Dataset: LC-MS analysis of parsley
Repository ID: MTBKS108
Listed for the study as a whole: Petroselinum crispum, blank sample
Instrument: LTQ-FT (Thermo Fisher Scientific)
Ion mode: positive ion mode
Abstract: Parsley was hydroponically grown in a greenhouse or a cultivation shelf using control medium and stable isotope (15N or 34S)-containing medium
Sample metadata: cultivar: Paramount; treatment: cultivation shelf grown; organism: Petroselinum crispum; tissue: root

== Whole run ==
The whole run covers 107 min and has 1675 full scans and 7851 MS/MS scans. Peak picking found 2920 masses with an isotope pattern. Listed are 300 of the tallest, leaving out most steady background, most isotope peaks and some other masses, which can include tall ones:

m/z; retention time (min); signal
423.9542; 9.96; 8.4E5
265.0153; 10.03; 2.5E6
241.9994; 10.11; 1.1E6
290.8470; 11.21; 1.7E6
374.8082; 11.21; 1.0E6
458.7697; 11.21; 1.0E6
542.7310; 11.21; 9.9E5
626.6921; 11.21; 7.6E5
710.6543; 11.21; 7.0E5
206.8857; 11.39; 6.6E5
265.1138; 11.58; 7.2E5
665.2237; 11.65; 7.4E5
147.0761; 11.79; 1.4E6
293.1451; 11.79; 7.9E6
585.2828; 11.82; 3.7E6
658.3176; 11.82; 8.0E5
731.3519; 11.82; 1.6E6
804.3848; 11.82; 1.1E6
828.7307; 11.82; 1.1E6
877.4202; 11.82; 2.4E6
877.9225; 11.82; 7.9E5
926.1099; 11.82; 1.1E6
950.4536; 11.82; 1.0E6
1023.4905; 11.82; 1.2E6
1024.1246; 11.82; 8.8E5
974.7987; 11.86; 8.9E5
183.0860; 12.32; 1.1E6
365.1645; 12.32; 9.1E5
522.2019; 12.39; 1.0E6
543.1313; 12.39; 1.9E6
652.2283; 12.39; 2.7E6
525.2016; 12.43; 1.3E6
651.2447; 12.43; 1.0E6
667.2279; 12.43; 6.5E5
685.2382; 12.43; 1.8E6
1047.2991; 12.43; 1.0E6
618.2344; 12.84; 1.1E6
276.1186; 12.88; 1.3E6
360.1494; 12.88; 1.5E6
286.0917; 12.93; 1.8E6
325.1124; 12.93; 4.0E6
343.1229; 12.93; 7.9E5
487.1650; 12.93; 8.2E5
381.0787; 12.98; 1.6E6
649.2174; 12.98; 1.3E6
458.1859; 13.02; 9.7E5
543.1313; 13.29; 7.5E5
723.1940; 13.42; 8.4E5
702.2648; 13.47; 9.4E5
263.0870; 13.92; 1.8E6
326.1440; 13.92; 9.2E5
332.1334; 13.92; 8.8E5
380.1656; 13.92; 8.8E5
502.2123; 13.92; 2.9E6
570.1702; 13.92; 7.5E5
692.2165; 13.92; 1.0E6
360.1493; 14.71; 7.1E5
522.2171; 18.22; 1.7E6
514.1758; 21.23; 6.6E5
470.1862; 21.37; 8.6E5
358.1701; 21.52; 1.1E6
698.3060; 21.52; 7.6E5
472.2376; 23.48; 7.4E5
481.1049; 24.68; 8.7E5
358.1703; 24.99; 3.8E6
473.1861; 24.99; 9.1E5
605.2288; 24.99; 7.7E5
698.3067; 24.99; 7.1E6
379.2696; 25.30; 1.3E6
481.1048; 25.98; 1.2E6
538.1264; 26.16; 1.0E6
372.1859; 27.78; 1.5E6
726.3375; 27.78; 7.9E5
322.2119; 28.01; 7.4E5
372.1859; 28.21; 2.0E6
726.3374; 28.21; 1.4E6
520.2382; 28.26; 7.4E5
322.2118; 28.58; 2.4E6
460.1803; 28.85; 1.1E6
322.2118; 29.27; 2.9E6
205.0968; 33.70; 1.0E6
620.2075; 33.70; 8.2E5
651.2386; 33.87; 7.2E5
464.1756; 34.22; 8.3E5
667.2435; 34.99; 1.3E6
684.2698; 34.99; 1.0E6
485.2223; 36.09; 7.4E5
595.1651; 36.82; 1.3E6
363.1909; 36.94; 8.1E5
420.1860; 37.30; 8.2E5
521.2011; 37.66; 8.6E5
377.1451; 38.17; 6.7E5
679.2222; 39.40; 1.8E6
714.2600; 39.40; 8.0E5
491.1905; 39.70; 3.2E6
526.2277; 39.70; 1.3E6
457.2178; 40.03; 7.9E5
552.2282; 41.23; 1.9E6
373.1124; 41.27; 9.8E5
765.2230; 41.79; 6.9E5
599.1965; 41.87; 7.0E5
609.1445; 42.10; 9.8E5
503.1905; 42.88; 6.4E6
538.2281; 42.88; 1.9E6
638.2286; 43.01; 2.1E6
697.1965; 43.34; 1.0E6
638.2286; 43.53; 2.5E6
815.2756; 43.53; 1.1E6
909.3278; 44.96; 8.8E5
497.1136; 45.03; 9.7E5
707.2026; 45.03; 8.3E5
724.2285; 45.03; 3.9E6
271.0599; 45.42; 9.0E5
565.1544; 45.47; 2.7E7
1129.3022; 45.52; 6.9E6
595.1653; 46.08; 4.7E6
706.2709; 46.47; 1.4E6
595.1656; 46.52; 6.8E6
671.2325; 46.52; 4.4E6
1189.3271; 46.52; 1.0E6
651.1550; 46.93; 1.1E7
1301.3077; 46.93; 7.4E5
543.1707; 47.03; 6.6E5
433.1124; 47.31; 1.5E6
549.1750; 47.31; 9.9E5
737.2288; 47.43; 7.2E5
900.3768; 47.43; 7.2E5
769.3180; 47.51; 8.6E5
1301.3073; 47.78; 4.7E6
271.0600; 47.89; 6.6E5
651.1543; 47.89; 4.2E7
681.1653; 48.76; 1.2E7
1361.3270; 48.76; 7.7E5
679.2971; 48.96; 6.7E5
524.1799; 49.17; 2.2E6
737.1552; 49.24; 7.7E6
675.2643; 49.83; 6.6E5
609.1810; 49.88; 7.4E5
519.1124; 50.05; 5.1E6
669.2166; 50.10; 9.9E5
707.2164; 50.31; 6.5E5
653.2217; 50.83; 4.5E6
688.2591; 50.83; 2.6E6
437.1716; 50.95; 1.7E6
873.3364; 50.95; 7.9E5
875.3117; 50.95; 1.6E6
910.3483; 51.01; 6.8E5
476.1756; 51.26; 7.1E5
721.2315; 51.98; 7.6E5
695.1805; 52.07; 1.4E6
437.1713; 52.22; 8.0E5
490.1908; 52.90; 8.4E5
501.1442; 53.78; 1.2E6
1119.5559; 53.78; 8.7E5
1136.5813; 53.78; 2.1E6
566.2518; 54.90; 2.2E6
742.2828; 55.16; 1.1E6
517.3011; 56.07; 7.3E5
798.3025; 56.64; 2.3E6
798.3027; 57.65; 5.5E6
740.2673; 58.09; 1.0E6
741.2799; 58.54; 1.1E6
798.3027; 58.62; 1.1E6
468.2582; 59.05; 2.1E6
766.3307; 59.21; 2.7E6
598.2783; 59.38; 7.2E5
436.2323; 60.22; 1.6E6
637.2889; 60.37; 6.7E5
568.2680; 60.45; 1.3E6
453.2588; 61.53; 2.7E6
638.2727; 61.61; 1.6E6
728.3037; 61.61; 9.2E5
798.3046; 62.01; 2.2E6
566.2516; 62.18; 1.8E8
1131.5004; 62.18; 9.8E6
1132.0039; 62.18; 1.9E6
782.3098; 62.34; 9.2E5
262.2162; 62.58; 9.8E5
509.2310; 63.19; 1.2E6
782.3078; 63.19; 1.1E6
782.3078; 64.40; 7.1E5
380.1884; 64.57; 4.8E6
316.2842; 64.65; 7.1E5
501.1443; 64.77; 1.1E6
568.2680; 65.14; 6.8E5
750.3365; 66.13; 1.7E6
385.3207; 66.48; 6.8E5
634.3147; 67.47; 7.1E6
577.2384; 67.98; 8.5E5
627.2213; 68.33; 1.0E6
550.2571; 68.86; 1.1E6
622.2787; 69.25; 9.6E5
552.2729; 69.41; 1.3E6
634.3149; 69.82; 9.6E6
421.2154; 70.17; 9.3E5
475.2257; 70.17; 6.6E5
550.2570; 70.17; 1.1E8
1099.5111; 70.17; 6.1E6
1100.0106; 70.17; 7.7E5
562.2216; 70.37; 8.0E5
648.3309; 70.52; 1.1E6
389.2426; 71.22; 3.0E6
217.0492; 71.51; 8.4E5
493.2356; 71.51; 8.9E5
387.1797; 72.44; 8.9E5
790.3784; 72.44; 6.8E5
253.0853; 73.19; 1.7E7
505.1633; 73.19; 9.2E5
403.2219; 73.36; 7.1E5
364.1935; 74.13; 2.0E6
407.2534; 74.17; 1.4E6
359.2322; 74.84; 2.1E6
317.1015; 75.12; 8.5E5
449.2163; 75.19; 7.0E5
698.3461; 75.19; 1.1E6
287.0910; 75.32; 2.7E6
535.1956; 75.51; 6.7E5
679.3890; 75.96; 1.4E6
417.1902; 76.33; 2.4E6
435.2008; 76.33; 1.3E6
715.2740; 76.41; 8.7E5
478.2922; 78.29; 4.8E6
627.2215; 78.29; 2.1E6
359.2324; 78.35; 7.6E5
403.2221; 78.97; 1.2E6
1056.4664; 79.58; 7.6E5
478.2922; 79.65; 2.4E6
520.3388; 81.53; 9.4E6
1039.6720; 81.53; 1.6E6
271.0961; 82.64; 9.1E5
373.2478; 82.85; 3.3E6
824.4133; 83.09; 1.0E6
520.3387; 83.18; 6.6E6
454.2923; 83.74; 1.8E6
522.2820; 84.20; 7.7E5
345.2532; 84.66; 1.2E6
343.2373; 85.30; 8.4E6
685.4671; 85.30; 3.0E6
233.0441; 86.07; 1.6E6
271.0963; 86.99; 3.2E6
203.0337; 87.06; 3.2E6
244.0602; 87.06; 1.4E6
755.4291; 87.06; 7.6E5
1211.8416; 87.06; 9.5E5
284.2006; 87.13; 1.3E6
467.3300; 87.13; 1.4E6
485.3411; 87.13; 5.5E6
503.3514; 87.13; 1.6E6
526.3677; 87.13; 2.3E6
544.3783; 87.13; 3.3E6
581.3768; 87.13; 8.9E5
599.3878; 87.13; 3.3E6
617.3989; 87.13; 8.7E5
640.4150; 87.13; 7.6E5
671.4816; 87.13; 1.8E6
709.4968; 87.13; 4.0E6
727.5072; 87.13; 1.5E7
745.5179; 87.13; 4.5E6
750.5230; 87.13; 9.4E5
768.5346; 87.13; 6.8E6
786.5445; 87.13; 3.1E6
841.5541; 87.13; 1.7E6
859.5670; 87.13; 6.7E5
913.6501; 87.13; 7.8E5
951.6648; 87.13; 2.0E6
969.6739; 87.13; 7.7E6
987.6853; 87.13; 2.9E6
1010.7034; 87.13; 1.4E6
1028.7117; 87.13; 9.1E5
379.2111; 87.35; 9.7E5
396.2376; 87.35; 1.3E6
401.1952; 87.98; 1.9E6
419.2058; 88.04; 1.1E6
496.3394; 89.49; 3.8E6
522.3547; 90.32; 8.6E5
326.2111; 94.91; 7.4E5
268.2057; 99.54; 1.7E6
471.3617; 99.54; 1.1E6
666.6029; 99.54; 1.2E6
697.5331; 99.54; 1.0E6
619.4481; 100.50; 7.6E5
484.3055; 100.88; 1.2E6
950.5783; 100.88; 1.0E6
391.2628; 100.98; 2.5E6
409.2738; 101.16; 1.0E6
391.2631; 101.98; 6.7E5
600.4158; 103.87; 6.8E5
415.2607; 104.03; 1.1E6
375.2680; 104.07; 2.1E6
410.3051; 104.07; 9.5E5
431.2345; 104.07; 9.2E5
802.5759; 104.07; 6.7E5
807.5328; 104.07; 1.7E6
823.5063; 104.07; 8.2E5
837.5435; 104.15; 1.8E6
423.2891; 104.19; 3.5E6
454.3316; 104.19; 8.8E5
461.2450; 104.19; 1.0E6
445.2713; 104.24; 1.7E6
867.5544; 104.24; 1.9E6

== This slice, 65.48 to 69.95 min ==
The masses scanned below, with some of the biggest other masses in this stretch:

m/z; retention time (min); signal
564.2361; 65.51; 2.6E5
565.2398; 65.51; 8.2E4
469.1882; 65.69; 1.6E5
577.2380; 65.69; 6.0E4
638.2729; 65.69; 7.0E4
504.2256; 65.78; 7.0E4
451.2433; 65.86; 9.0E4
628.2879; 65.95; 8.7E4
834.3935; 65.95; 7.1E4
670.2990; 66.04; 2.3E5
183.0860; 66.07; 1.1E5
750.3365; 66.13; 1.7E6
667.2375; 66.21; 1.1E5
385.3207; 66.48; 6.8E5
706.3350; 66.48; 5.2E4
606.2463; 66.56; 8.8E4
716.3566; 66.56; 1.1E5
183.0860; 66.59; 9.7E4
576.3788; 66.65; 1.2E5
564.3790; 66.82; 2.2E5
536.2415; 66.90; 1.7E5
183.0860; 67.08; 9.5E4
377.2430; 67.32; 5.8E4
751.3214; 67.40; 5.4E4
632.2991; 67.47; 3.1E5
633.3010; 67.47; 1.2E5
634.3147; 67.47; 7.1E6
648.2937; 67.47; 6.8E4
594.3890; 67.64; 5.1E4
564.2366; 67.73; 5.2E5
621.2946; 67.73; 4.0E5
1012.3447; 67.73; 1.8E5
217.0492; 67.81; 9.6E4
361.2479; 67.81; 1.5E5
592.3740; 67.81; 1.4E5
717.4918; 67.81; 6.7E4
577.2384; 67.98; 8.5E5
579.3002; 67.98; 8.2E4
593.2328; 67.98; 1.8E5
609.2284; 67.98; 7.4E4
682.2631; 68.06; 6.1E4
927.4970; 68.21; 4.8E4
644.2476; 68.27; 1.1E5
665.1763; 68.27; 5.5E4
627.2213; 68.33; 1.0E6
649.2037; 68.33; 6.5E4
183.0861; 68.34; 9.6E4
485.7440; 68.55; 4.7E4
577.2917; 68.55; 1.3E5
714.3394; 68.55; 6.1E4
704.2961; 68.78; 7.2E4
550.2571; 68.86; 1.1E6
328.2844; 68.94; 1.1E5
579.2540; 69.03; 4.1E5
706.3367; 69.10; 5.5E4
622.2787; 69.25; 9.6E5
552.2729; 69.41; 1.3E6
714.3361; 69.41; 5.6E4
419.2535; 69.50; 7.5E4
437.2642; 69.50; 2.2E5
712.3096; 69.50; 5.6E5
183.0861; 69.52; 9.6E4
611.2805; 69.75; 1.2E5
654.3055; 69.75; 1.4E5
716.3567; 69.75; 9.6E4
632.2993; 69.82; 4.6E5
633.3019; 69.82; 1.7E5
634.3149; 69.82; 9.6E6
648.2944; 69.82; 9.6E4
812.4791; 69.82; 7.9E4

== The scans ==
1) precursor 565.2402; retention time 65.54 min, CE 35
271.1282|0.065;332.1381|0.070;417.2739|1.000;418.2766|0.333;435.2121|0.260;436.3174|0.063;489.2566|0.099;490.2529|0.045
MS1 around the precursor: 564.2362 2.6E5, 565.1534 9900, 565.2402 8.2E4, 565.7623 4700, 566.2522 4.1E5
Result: Ranked ion formulas (unconfirmed): C28H41N2O6S2+ 0.08.

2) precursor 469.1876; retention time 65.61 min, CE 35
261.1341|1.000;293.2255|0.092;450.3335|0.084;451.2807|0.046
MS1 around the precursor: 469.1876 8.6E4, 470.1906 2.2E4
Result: Ranked ion formulas (unconfirmed): C22H28F3N4O2S+ 0.29.

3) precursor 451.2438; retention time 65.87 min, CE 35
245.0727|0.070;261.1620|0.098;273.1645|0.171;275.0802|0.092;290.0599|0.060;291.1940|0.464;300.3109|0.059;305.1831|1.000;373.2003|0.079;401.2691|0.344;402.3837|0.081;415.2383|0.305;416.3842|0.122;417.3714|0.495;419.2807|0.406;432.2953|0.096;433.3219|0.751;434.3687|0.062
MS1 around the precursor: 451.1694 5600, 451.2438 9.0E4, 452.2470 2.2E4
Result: Best ion formula, uncertain: C23H35N2O7+. Much of the strong signal is not assigned to this ion.

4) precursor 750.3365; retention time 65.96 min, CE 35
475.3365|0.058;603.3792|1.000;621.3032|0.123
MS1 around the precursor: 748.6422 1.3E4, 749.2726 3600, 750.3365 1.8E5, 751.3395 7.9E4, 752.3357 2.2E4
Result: Ranked ion formulas (unconfirmed): C39H54NNaO10P+ 0.11.

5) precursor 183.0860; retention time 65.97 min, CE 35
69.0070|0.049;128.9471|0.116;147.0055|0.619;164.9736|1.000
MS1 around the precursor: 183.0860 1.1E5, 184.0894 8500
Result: Best ion formula, uncertain: C6H15O6+. A better scan would help confirm this. Much of the strong signal is not assigned to this ion.

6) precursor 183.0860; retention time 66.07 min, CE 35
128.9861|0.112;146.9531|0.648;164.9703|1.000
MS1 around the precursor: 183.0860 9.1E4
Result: Best ion formula, uncertain: C6H15O6+. A better scan would help confirm this. Much of the strong signal is not assigned to this ion.

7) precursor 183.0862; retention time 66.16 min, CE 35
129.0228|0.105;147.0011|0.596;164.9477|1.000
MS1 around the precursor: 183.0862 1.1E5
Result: Best ion formula, uncertain: C6H15O6+. A better scan would help confirm this. Much of the strong signal is not assigned to this ion.

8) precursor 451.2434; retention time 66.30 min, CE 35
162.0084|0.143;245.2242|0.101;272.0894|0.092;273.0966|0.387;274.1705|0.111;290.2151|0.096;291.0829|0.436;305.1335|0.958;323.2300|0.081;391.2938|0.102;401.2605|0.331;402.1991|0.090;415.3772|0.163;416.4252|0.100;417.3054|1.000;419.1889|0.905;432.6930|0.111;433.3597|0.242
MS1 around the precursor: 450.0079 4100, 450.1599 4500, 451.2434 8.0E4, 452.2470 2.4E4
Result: Best ion formula, uncertain: C23H35N2O7+. Much of the strong signal is not assigned to this ion.

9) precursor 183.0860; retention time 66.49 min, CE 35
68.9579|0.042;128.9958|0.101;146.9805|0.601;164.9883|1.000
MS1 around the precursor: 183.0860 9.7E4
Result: Best ion formula, uncertain: C6H15O6+. A better scan would help confirm this. Much of the strong signal is not assigned to this ion.

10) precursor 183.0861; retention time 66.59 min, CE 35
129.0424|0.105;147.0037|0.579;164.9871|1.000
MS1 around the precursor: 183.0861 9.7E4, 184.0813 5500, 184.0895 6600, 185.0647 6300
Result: Best ion formula, uncertain: C6H15O6+. A better scan would help confirm this. Much of the strong signal is not assigned to this ion.

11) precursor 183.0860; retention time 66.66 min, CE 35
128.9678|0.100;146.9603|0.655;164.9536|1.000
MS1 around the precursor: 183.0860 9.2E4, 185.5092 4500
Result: Best ion formula, uncertain: C6H15O6+. A better scan would help confirm this. Much of the strong signal is not assigned to this ion.

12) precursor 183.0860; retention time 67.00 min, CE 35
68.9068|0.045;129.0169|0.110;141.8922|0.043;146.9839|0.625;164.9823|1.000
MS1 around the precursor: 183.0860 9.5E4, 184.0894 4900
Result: Best ion formula, uncertain: C6H15O6+. Much of the strong signal is not assigned to this ion.

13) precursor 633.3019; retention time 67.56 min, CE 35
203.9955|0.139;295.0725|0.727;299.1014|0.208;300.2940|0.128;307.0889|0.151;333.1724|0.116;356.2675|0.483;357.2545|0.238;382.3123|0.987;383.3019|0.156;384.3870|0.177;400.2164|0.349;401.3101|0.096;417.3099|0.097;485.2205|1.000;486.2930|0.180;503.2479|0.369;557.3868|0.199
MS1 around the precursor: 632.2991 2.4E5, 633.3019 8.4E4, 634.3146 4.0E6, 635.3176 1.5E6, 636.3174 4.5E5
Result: Ranked ion formulas (unconfirmed): C27H50N2NaO11S+ 0.15.

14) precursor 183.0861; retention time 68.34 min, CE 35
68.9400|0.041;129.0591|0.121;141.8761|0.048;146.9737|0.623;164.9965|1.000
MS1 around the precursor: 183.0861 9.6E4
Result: Best ion formula, uncertain: C6H15O6+. A better scan would help confirm this. Much of the strong signal is not assigned to this ion.

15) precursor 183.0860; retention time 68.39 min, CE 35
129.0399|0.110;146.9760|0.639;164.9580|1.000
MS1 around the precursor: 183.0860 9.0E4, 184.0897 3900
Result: Best ion formula, uncertain: C6H15O6+. A better scan would help confirm this. Much of the strong signal is not assigned to this ion.

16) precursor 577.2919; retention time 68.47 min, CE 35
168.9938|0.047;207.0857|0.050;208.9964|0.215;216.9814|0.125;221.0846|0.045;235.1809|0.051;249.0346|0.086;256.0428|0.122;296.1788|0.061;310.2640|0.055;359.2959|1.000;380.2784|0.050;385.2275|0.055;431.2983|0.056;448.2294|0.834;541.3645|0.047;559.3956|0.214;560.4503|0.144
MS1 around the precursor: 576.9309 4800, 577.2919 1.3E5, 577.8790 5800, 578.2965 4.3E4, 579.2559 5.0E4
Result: Ranked ion formulas (unconfirmed): C28H46N2NaO7S+ 0.11.

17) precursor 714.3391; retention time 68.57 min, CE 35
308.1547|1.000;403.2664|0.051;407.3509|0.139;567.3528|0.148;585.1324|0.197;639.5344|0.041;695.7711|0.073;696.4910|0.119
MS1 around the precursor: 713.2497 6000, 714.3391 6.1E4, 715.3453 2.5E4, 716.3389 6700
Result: Ranked ion formulas (unconfirmed): C32H57KN3O10S+ 0.23.

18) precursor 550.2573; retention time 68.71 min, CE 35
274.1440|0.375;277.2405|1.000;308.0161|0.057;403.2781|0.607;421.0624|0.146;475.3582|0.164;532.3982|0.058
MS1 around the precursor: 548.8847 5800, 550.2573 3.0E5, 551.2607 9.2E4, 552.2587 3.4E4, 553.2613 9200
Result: Ranked ion formulas (unconfirmed): C27H40N3O7S+ 0.09.

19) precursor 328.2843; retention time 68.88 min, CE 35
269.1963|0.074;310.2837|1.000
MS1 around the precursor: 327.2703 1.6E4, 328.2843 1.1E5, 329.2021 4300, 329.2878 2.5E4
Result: Best ion formula, uncertain: C19H38NO3+. Much of the strong signal is not assigned to this ion.

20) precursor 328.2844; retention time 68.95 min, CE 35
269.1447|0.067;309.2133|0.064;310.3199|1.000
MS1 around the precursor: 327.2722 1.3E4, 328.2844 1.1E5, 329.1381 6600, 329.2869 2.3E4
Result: Best ion formula, uncertain: C19H38NO3+. Much of the strong signal is not assigned to this ion.

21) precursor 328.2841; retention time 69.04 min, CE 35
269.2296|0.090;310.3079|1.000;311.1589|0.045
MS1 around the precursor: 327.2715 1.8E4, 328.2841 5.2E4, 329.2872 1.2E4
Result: Best ion formula, uncertain: C19H38NO3+. Much of the strong signal is not assigned to this ion.

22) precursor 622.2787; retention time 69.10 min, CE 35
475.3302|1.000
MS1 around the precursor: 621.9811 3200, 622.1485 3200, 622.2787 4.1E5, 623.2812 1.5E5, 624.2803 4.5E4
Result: Ranked ion formulas (unconfirmed): C31H45NO10P+ 0.21.

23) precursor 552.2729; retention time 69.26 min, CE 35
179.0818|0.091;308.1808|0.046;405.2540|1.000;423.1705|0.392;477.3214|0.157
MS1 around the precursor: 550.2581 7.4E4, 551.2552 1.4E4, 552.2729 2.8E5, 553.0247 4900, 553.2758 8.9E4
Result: Ranked ion formulas (unconfirmed): C27H42N3O7S+ 0.14.

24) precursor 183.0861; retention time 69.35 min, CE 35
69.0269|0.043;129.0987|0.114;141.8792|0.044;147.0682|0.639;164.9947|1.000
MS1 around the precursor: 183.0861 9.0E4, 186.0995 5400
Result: Best ion formula, uncertain: C6H15O6+. Much of the strong signal is not assigned to this ion.

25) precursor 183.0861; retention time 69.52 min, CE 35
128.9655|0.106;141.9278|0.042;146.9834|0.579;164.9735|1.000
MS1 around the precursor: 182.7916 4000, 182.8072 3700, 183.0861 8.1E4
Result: Best ion formula, uncertain: C6H15O6+. A better scan would help confirm this. Much of the strong signal is not assigned to this ion.

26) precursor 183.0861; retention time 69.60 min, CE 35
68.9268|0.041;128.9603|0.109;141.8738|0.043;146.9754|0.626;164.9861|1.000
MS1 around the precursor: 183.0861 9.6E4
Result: Best ion formula, uncertain: C6H15O6+. A better scan would help confirm this. Much of the strong signal is not assigned to this ion.

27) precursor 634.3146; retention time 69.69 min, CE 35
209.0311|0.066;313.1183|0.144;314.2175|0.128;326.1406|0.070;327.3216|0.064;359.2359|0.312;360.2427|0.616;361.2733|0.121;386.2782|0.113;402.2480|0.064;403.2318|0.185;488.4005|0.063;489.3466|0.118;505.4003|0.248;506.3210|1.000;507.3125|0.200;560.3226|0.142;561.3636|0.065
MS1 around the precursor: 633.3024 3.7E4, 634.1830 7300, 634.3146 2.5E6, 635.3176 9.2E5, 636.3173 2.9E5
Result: Ranked ion formulas (unconfirmed): C32H48N3O8S+ 0.10.

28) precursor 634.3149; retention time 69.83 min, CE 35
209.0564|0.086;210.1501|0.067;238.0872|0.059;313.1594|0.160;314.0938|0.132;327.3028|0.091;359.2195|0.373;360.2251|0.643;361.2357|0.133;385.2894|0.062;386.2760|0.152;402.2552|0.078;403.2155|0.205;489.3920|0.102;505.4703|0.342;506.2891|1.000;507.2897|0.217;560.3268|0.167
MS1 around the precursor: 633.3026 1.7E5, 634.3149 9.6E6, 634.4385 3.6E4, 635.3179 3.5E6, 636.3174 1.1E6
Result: Ranked ion formulas (unconfirmed): C32H48N3O8S+ 0.36.

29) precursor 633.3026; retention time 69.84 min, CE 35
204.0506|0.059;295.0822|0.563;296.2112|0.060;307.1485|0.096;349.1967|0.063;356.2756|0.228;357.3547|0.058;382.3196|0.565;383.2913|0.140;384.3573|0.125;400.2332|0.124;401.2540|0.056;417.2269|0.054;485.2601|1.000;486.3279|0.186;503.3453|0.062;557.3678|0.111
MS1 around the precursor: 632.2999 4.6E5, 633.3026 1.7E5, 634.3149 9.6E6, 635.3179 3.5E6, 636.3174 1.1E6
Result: Ranked ion formulas (unconfirmed): C27H50N2NaO11S+ 0.12.

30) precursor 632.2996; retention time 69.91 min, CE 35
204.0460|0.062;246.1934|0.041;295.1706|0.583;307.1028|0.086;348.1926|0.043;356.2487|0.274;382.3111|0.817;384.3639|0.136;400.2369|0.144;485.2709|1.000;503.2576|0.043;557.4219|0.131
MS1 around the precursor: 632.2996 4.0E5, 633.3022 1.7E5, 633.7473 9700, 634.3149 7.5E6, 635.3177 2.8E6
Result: Ranked ion formulas (unconfirmed): C32H46N3O8S+ 0.08.

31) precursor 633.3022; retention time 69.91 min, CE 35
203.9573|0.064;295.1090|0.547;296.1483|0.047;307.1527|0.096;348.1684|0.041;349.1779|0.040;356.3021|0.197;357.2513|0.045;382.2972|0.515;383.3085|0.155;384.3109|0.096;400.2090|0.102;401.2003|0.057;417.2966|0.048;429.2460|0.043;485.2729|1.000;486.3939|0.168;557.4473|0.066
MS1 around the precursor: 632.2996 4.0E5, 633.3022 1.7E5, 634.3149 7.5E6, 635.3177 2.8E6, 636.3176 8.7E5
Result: Ranked ion formulas (unconfirmed): C27H50N2NaO11S+ 0.13.

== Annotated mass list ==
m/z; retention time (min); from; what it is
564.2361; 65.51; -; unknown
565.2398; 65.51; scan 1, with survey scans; probably an isotope peak of 564.2361
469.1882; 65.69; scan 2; unknown
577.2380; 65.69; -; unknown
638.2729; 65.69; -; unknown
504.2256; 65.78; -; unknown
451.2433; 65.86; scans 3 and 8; tentatively C23H35N2O7+ (the spectrum may be mixed)
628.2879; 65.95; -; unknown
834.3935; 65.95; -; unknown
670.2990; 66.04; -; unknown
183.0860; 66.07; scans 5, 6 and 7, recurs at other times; tentatively C6H15O6+ (the spectrum may be mixed) (perhaps background, or a peak's tail)
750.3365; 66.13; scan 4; unknown
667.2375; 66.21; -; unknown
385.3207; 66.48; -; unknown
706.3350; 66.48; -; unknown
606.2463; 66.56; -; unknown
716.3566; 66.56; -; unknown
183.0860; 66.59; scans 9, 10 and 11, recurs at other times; tentatively C6H15O6+ (the spectrum may be mixed) (perhaps background, or a peak's tail)
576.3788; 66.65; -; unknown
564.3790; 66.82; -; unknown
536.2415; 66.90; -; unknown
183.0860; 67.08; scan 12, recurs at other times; tentatively C6H15O6+ (the spectrum may be mixed) (perhaps background, or a peak's tail)
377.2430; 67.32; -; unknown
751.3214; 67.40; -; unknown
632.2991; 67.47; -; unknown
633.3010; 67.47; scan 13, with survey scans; probably an isotope peak of 632.2991
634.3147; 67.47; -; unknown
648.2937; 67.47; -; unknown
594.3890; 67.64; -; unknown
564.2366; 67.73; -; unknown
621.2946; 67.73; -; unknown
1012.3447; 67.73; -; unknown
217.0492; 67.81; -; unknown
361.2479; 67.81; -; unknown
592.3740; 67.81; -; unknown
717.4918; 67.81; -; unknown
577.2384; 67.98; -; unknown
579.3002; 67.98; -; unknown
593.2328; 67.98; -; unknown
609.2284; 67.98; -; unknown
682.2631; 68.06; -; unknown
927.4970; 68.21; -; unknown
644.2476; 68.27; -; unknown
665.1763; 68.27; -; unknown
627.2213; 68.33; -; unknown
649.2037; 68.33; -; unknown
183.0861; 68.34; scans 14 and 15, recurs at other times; tentatively C6H15O6+ (the spectrum may be mixed) (perhaps background, or a peak's tail)
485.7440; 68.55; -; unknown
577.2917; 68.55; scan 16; unknown
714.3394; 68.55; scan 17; unknown
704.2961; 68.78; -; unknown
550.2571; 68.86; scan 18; unknown
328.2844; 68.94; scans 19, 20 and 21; tentatively C19H38NO3+ (the spectrum may be mixed)
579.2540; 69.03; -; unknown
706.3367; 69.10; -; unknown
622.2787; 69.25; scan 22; unknown
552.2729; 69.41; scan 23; unknown
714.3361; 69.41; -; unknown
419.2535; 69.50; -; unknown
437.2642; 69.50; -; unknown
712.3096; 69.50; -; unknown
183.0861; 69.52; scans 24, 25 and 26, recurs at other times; tentatively C6H15O6+ (the spectrum may be mixed) (perhaps background, or a peak's tail)
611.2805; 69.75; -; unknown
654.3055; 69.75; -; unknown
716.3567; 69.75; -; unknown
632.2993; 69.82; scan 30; unknown
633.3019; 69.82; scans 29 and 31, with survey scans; probably an isotope peak of 632.2993
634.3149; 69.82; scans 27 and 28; unknown
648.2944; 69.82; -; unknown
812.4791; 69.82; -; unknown